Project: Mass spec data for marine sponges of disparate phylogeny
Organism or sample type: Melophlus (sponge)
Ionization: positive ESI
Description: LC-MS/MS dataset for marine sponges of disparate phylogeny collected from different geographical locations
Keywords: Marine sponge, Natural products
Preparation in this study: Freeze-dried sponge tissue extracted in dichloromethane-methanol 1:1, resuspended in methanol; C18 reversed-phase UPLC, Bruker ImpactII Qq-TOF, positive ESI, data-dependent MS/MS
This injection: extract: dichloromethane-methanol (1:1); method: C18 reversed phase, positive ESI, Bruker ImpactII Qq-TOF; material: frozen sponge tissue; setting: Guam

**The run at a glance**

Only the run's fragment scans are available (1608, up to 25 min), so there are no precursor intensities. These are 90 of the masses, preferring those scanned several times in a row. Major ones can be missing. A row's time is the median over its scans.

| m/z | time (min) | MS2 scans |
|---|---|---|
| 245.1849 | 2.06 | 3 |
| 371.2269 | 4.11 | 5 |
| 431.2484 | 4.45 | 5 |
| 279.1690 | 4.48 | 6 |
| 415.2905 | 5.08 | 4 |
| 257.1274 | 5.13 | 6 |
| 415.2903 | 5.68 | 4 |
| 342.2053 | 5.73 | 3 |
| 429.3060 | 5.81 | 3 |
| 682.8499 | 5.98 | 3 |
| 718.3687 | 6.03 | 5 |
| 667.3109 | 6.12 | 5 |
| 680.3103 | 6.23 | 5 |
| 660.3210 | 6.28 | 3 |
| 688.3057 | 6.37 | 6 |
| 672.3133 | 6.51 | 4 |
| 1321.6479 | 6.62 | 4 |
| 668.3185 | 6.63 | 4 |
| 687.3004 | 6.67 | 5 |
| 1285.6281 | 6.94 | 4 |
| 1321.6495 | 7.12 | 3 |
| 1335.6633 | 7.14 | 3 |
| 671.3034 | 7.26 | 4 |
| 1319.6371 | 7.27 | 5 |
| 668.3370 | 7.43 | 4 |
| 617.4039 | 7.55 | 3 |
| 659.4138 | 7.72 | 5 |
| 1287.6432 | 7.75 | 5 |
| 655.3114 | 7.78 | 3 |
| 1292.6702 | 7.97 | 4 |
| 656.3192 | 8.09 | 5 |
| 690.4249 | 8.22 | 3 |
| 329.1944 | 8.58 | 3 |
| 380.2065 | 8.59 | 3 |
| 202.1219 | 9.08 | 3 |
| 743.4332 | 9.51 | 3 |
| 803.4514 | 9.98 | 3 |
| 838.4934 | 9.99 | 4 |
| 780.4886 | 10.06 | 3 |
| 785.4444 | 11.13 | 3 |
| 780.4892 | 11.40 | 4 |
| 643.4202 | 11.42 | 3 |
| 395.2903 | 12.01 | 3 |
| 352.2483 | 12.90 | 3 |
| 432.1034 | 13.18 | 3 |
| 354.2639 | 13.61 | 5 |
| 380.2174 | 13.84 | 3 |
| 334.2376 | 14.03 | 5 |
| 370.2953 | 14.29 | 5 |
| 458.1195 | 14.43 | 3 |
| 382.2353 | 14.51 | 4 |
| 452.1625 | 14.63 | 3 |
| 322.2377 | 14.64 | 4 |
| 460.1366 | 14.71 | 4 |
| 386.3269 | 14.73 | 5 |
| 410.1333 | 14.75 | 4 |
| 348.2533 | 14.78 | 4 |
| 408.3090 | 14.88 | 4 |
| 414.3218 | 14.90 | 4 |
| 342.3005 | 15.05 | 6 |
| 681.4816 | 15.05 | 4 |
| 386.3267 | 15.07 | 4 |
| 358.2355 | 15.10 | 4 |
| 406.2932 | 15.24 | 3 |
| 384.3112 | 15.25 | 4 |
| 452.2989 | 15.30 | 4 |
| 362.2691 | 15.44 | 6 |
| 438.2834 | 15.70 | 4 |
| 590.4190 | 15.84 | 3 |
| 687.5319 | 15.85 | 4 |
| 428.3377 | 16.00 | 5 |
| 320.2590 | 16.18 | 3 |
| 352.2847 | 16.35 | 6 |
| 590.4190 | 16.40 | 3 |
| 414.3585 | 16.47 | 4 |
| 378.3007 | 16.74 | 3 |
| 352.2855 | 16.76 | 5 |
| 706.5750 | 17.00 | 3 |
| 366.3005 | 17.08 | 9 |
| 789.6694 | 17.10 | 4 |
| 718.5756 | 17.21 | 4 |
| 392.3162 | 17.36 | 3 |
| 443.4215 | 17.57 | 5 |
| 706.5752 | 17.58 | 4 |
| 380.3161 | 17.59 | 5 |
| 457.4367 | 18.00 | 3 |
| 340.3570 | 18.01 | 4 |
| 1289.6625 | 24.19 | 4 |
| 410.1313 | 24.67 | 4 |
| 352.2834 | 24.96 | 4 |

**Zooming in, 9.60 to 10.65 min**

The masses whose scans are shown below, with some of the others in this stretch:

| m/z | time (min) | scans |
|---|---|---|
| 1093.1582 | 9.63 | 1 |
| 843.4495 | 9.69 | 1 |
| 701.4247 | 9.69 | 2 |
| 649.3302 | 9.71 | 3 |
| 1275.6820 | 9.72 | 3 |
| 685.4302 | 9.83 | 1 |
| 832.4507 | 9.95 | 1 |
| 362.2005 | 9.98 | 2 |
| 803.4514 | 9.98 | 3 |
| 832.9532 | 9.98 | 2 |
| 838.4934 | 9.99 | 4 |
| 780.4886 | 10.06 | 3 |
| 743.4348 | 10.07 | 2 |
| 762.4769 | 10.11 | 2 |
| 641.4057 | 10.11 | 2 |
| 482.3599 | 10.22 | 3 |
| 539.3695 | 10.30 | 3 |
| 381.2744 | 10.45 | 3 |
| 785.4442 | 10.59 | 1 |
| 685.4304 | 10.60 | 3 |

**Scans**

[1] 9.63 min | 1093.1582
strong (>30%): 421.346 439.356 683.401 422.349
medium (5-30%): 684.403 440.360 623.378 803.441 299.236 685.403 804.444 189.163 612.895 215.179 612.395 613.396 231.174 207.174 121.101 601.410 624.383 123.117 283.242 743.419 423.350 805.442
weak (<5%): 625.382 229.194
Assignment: Low-mass fragments fit 123.117 C9H15+, 121.101 C9H13+. No confident formula. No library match.

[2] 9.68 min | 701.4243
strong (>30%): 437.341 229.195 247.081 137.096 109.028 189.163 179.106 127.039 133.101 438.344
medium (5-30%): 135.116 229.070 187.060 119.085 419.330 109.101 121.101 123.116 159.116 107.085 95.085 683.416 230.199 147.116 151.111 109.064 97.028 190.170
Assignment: C40H61O10+; most likely C40H60O10 as [M+H]+. No structure assigned.
Assigned peaks: 683.416 = C40H59O9+ (loss of H2O); 437.341 = C30H45O2+; 419.330 = C30H43O+; 247.081 = C10H15O7+; 229.195 = C17H25+; 229.070 = C10H13O6+; 190.170 = C14H22+•; 189.163 = C14H21+; 187.060 = C8H11O5+; 179.106 = C11H15O2+; 159.116 = C12H15+; 151.111 = C10H15O+; 147.116 = C11H15+; 137.096 = C9H13O+; 135.116 = C10H15+; 133.101 = C10H13+; 127.039 = C6H7O3+; 123.116 = C9H15+; 121.101 = C9H13+; 119.085 = C9H11+; 109.101 = C8H13+; 109.064 = C7H9O+; 109.028 = C6H5O2+; 107.085 = C8H11+; 97.028 = C5H5O2+; 95.085 = C7H11+

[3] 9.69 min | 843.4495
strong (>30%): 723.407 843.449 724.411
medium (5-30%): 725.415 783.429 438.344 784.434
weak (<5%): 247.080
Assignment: C44H68NaO14+; most likely C44H68O14 as [M+Na]+. No structure assigned. Likely class: Prenol lipids.
Candidates for C44H68O14 [M+Na]+, with the chance of each: pouoside D, CC(=O)OC(C=C(C)C(CC1C(C)=CCC(=O)C1(C)C)OC(C)=O)CC=C(C)CCC1C(C)(OC(C)=O)CCC(OC2OC(CO)C(O)C(O)C2OC(C)=O)C1(C)C, p=13%; something else, p=87%
Assigned peaks: 843.449 = precursor; 247.080 = C10H15O7+

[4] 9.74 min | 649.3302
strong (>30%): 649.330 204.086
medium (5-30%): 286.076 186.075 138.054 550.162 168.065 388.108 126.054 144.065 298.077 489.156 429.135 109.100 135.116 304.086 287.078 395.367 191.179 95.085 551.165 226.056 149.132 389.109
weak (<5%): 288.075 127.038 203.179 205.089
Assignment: Low-mass fragments fit 149.132 C11H17+, 144.065 C6H10NO3+, 135.116 C10H15+, 109.100 C8H13+, 95.085 C7H11+. No confident formula. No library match.

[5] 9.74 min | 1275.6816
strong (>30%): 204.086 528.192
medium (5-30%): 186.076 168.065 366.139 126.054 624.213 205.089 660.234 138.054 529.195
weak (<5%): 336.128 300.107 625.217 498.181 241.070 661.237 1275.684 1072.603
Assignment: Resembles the [M+H]+ spectrum of Sarasinoside A1 (CC(=O)NC1C(OC2COC(OC3CCC4(C)C5=C(CCC4C3(C)C)C3CCC(C(C)CC(=O)C=C(C)C)C3(C)CC5)C(OC3OC(COC4OC(CO)C(O)C(O)C4OC4OC(CO)C(O)C(O)C4O)C(O)C(O)C3NC(C)=O)C2O)OC(CO)C(O)C1O, m/z 1289.6637); the precursor differs by +H2 -O. That gives C62H102N2O25 ([M+H]+). Reads as a carbonyl reduced to CH2.
Assigned peaks: 1275.684 = precursor; 1072.603 = C54H90NO20+; 366.139 = C14H24NO10+; 336.128 = C13H22NO9+; 300.107 = C13H18NO7+; 241.070 = C11H13O6+; 204.086 = C8H14NO5+; 186.076 = C8H12NO4+; 168.065 = C8H10NO3+; 138.054 = C7H8NO2+; 126.054 = C6H8NO2+

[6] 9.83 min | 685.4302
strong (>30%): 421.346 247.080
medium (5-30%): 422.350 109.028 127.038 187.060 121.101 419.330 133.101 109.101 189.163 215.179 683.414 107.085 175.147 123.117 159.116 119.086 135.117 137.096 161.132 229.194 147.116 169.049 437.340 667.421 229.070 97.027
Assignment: The ion is C40H61O9+.
Assigned peaks: 667.421 = C40H59O8+ (loss of H2O); 437.340 = C30H45O2+; 421.346 = C30H45O+; 419.330 = C30H43O+; 247.080 = C10H15O7+; 229.194 = C17H25+; 229.070 = C10H13O6+; 215.179 = C16H23+; 189.163 = C14H21+; 187.060 = C8H11O5+; 175.147 = C13H19+; 169.049 = C8H9O4+; 161.132 = C12H17+; 159.116 = C12H15+; 147.116 = C11H15+; 137.096 = C9H13O+; 135.117 = C10H15+; 133.101 = C10H13+; 127.038 = C6H7O3+; 123.117 = C9H15+; 121.101 = C9H13+; 119.086 = C9H11+; 109.101 = C8H13+; 109.028 = C6H5O2+; 107.085 = C8H11+; 97.027 = C5H5O2+

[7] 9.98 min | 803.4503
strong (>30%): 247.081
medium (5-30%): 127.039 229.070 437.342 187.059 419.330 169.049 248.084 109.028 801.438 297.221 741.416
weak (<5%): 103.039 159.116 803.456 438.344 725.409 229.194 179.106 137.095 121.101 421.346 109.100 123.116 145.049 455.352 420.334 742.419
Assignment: The ion is C44H67O13+.
Assigned peaks: 803.456 = precursor; 741.416 = C42H61O11+ (loss of C2H6O2); 725.409 = C38H61O13+ (loss of C6H6); 437.342 = C30H45O2+; 419.330 = C30H43O+; 297.221 = C21H29O+; 247.081 = C10H15O7+; 229.194 = C17H25+; 229.070 = C10H13O6+; 187.059 = C8H11O5+; 179.106 = C11H15O2+; 169.049 = C8H9O4+; 159.116 = C12H15+; 137.095 = C9H13O+; 127.039 = C6H7O3+; 109.028 = C6H5O2+; 103.039 = C4H7O3+

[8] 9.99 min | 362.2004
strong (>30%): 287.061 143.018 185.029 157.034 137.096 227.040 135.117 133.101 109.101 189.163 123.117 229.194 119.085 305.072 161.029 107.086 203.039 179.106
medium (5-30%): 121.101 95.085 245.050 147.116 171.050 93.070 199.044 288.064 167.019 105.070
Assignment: Low-mass fragments fit 147.116 C11H15+, 135.117 C10H15+, 133.101 C10H13+, 123.117 C9H15+, 121.101 C9H13+, 119.085 C9H11+, 109.101 C8H13+, 107.086 C8H11+, 105.070 C8H9+, 95.085 C7H11+, 93.070 C7H9+. No confident formula. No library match.

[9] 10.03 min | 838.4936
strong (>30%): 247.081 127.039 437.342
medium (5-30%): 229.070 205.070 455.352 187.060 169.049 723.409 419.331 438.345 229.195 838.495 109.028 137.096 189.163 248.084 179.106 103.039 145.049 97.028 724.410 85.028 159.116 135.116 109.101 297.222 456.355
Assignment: C44H72NO14+; most likely C44H68O14 as [M+NH4]+. No structure assigned. Likely class: Prenol lipids.
Assigned peaks: 838.495 = precursor; 723.409 = C42H59O10+; 455.352 = C30H47O3+; 437.342 = C30H45O2+; 419.331 = C30H43O+; 297.222 = C21H29O+; 247.081 = C10H15O7+; 229.195 = C17H25+; 229.070 = C10H13O6+; 205.070 = C8H13O6+; 189.163 = C14H21+; 187.060 = C8H11O5+; 179.106 = C11H15O2+; 169.049 = C8H9O4+; 159.116 = C12H15+; 145.049 = C6H9O4+; 137.096 = C9H13O+; 135.116 = C10H15+; 127.039 = C6H7O3+; 109.101 = C8H13+; 109.028 = C6H5O2+; 103.039 = C4H7O3+; 97.028 = C5H5O2+; 85.028 = C4H5O2+

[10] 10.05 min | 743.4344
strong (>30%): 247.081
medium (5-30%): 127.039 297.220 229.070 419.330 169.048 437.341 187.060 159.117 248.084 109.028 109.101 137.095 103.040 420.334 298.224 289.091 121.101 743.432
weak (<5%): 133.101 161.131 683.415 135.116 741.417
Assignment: The ion is C42H63O11+.
Assigned peaks: 743.432 = precursor; 683.415 = C40H59O9+ (loss of C2H4O2); 437.341 = C30H45O2+; 419.330 = C30H43O+; 297.220 = C21H29O+; 289.091 = C12H17O8+; 247.081 = C10H15O7+; 229.070 = C10H13O6+; 187.060 = C8H11O5+; 169.048 = C8H9O4+; 161.131 = C12H17+; 159.117 = C12H15+; 137.095 = C9H13O+; 133.101 = C10H13+; 127.039 = C6H7O3+; 121.101 = C9H13+; 109.101 = C8H13+; 109.028 = C6H5O2+; 103.040 = C4H7O3+

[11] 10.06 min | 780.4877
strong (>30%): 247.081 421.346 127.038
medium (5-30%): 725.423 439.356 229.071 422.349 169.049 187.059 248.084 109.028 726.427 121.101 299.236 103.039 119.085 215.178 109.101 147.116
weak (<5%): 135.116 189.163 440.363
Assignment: C42H70NO12+; most likely C42H66O12 as [M+NH4]+. No structure assigned. Likely class: Prenol lipids.
Assigned peaks: 439.356 = C30H47O2+; 421.346 = C30H45O+; 299.236 = C21H31O+; 247.081 = C10H15O7+; 229.071 = C10H13O6+; 215.178 = C16H23+; 189.163 = C14H21+; 187.059 = C8H11O5+; 169.049 = C8H9O4+; 147.116 = C11H15+; 135.116 = C10H15+; 127.038 = C6H7O3+; 121.101 = C9H13+; 119.085 = C9H11+; 109.101 = C8H13+; 109.028 = C6H5O2+; 103.039 = C4H7O3+

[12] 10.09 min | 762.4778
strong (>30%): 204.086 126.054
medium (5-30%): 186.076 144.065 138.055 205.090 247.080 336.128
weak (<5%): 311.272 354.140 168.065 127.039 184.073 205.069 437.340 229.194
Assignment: Tentative composition C42H68NO11+.
Assigned peaks: 354.140 = C13H24NO10+; 336.128 = C13H22NO9+; 311.272 = C23H35+; 247.080 = C10H15O7+; 204.086 = C8H14NO5+; 186.076 = C8H12NO4+; 168.065 = C8H10NO3+; 144.065 = C6H10NO3+; 138.055 = C7H8NO2+; 127.039 = C6H7O3+; 126.054 = C6H8NO2+

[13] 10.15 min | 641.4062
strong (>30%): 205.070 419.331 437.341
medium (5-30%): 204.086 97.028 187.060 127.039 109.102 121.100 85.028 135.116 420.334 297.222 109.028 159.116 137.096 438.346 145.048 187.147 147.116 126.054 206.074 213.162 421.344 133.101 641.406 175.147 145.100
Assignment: Tentative composition C38H57O8+.
Assigned peaks: 641.406 = precursor; 437.341 = C30H45O2+; 421.344 = C30H45O+; 419.331 = C30H43O+; 297.222 = C21H29O+; 213.162 = C16H21+; 205.070 = C8H13O6+; 187.147 = C14H19+; 187.060 = C8H11O5+; 175.147 = C13H19+; 159.116 = C12H15+; 147.116 = C11H15+; 145.100 = C11H13+; 145.048 = C6H9O4+; 137.096 = C9H13O+; 135.116 = C10H15+; 133.101 = C10H13+; 127.039 = C6H7O3+; 121.100 = C9H13+; 109.102 = C8H13+; 109.028 = C6H5O2+; 97.028 = C5H5O2+; 85.028 = C4H5O2+

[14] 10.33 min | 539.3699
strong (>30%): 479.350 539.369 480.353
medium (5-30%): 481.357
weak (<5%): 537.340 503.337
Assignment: C32H52NaO5+; most likely C32H52O5 as [M+Na]+. No structure assigned.

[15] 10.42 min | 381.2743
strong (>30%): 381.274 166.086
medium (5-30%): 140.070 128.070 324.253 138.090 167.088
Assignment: C21H37N2O4+; most likely C21H36N2O4 as [M+H]+. No structure assigned. This scan alone may not settle the call.
Assigned peaks: 381.274 = precursor; 324.253 = C19H34NO3+ (loss of C2H3NO); 166.086 = C9H12NO2+; 140.070 = C7H10NO2+; 138.090 = C8H12NO+; 128.070 = C6H10NO2+

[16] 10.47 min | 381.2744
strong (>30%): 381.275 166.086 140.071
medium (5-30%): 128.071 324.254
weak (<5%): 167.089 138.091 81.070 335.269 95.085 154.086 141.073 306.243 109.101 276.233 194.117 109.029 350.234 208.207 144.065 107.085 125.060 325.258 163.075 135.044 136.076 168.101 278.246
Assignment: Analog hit: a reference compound | CCCCCCCCCCCC(=O)c1c(O)c(C)n(C)c1O | [M+H]+ | delta +71.0371 | +C3H5NO. Likely C21H36N2O4, observed as [M+H]+. The formula is firmer than the structure.
Assigned peaks: 381.275 = precursor; 335.269 = C20H35N2O2+ (loss of CH2O2); 194.117 = C11H16NO2+; 168.101 = C9H14NO2+; 166.086 = C9H12NO2+; 163.075 = C10H11O2+; 154.086 = C8H12NO2+; 140.071 = C7H10NO2+; 138.091 = C8H12NO+; 135.044 = C8H7O2+; 128.071 = C6H10NO2+; 125.060 = C7H9O2+; 109.101 = C8H13+; 109.029 = C6H5O2+; 107.085 = C8H11+; 95.085 = C7H11+; 81.070 = C6H9+

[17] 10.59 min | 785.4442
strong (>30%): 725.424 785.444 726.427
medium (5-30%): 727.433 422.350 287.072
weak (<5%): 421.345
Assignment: C42H66NaO12+; most likely C42H66O12 as [M+Na]+. No structure assigned. Likely class: Prenol lipids.
Assigned peaks: 785.444 = precursor; 287.072 = C10H16NaO8+

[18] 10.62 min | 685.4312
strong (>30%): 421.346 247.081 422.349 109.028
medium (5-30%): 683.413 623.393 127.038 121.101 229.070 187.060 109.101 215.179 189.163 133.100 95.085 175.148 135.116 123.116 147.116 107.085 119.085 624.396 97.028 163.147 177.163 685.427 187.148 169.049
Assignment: The ion is C40H61O9+.
Assigned peaks: 685.427 = precursor; 623.393 = C38H55O7+ (loss of C2H6O2); 421.346 = C30H45O+; 247.081 = C10H15O7+; 229.070 = C10H13O6+; 215.179 = C16H23+; 189.163 = C14H21+; 187.148 = C14H19+; 187.060 = C8H11O5+; 177.163 = C13H21+; 175.148 = C13H19+; 169.049 = C8H9O4+; 163.147 = C12H19+; 147.116 = C11H15+; 135.116 = C10H15+; 133.100 = C10H13+; 127.038 = C6H7O3+; 123.116 = C9H15+; 121.101 = C9H13+; 119.085 = C9H11+; 109.101 = C8H13+; 109.028 = C6H5O2+; 107.085 = C8H11+; 97.028 = C5H5O2+; 95.085 = C7H11+

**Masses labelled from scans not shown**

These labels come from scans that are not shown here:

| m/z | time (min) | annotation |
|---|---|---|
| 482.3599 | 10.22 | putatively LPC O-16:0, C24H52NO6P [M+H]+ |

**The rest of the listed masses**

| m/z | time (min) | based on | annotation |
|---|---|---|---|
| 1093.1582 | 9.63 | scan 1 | unknown |
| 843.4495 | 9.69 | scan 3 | probably C44H68O14 [M+Na]+ |
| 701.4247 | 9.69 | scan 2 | probably C40H60O10 [M+H]+ |
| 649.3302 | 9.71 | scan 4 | unknown |
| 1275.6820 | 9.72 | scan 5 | probably C62H102N2O25 [M+H]+ |
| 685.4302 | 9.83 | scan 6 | C40H61O9+ |
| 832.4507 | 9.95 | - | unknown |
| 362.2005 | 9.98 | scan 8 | unknown |
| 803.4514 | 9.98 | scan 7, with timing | probably [M+H-H2O]+ of the molecule that gives 838.4934 (C44H68O14) |
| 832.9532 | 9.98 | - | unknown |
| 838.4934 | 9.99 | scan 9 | probably C44H68O14 [M+NH4]+ |
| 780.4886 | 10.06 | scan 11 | probably C42H66O12 [M+NH4]+ |
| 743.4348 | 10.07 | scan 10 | C42H63O11+ |
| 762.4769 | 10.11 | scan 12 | tentatively C42H68NO11+ |
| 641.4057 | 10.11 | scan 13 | tentatively C38H57O8+ |
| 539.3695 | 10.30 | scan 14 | probably C32H52O5 [M+Na]+ |
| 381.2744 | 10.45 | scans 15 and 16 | probably C21H36N2O4 [M+H]+ |
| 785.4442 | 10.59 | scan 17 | probably C42H66O12 [M+Na]+ |
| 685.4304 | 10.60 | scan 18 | C40H61O9+ |

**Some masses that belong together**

- At 9.99 min, 2 masses probably come from one molecule, C44H68O14: 838.4934 [M+NH4]+ and 803.4514 [M+H-H2O]+.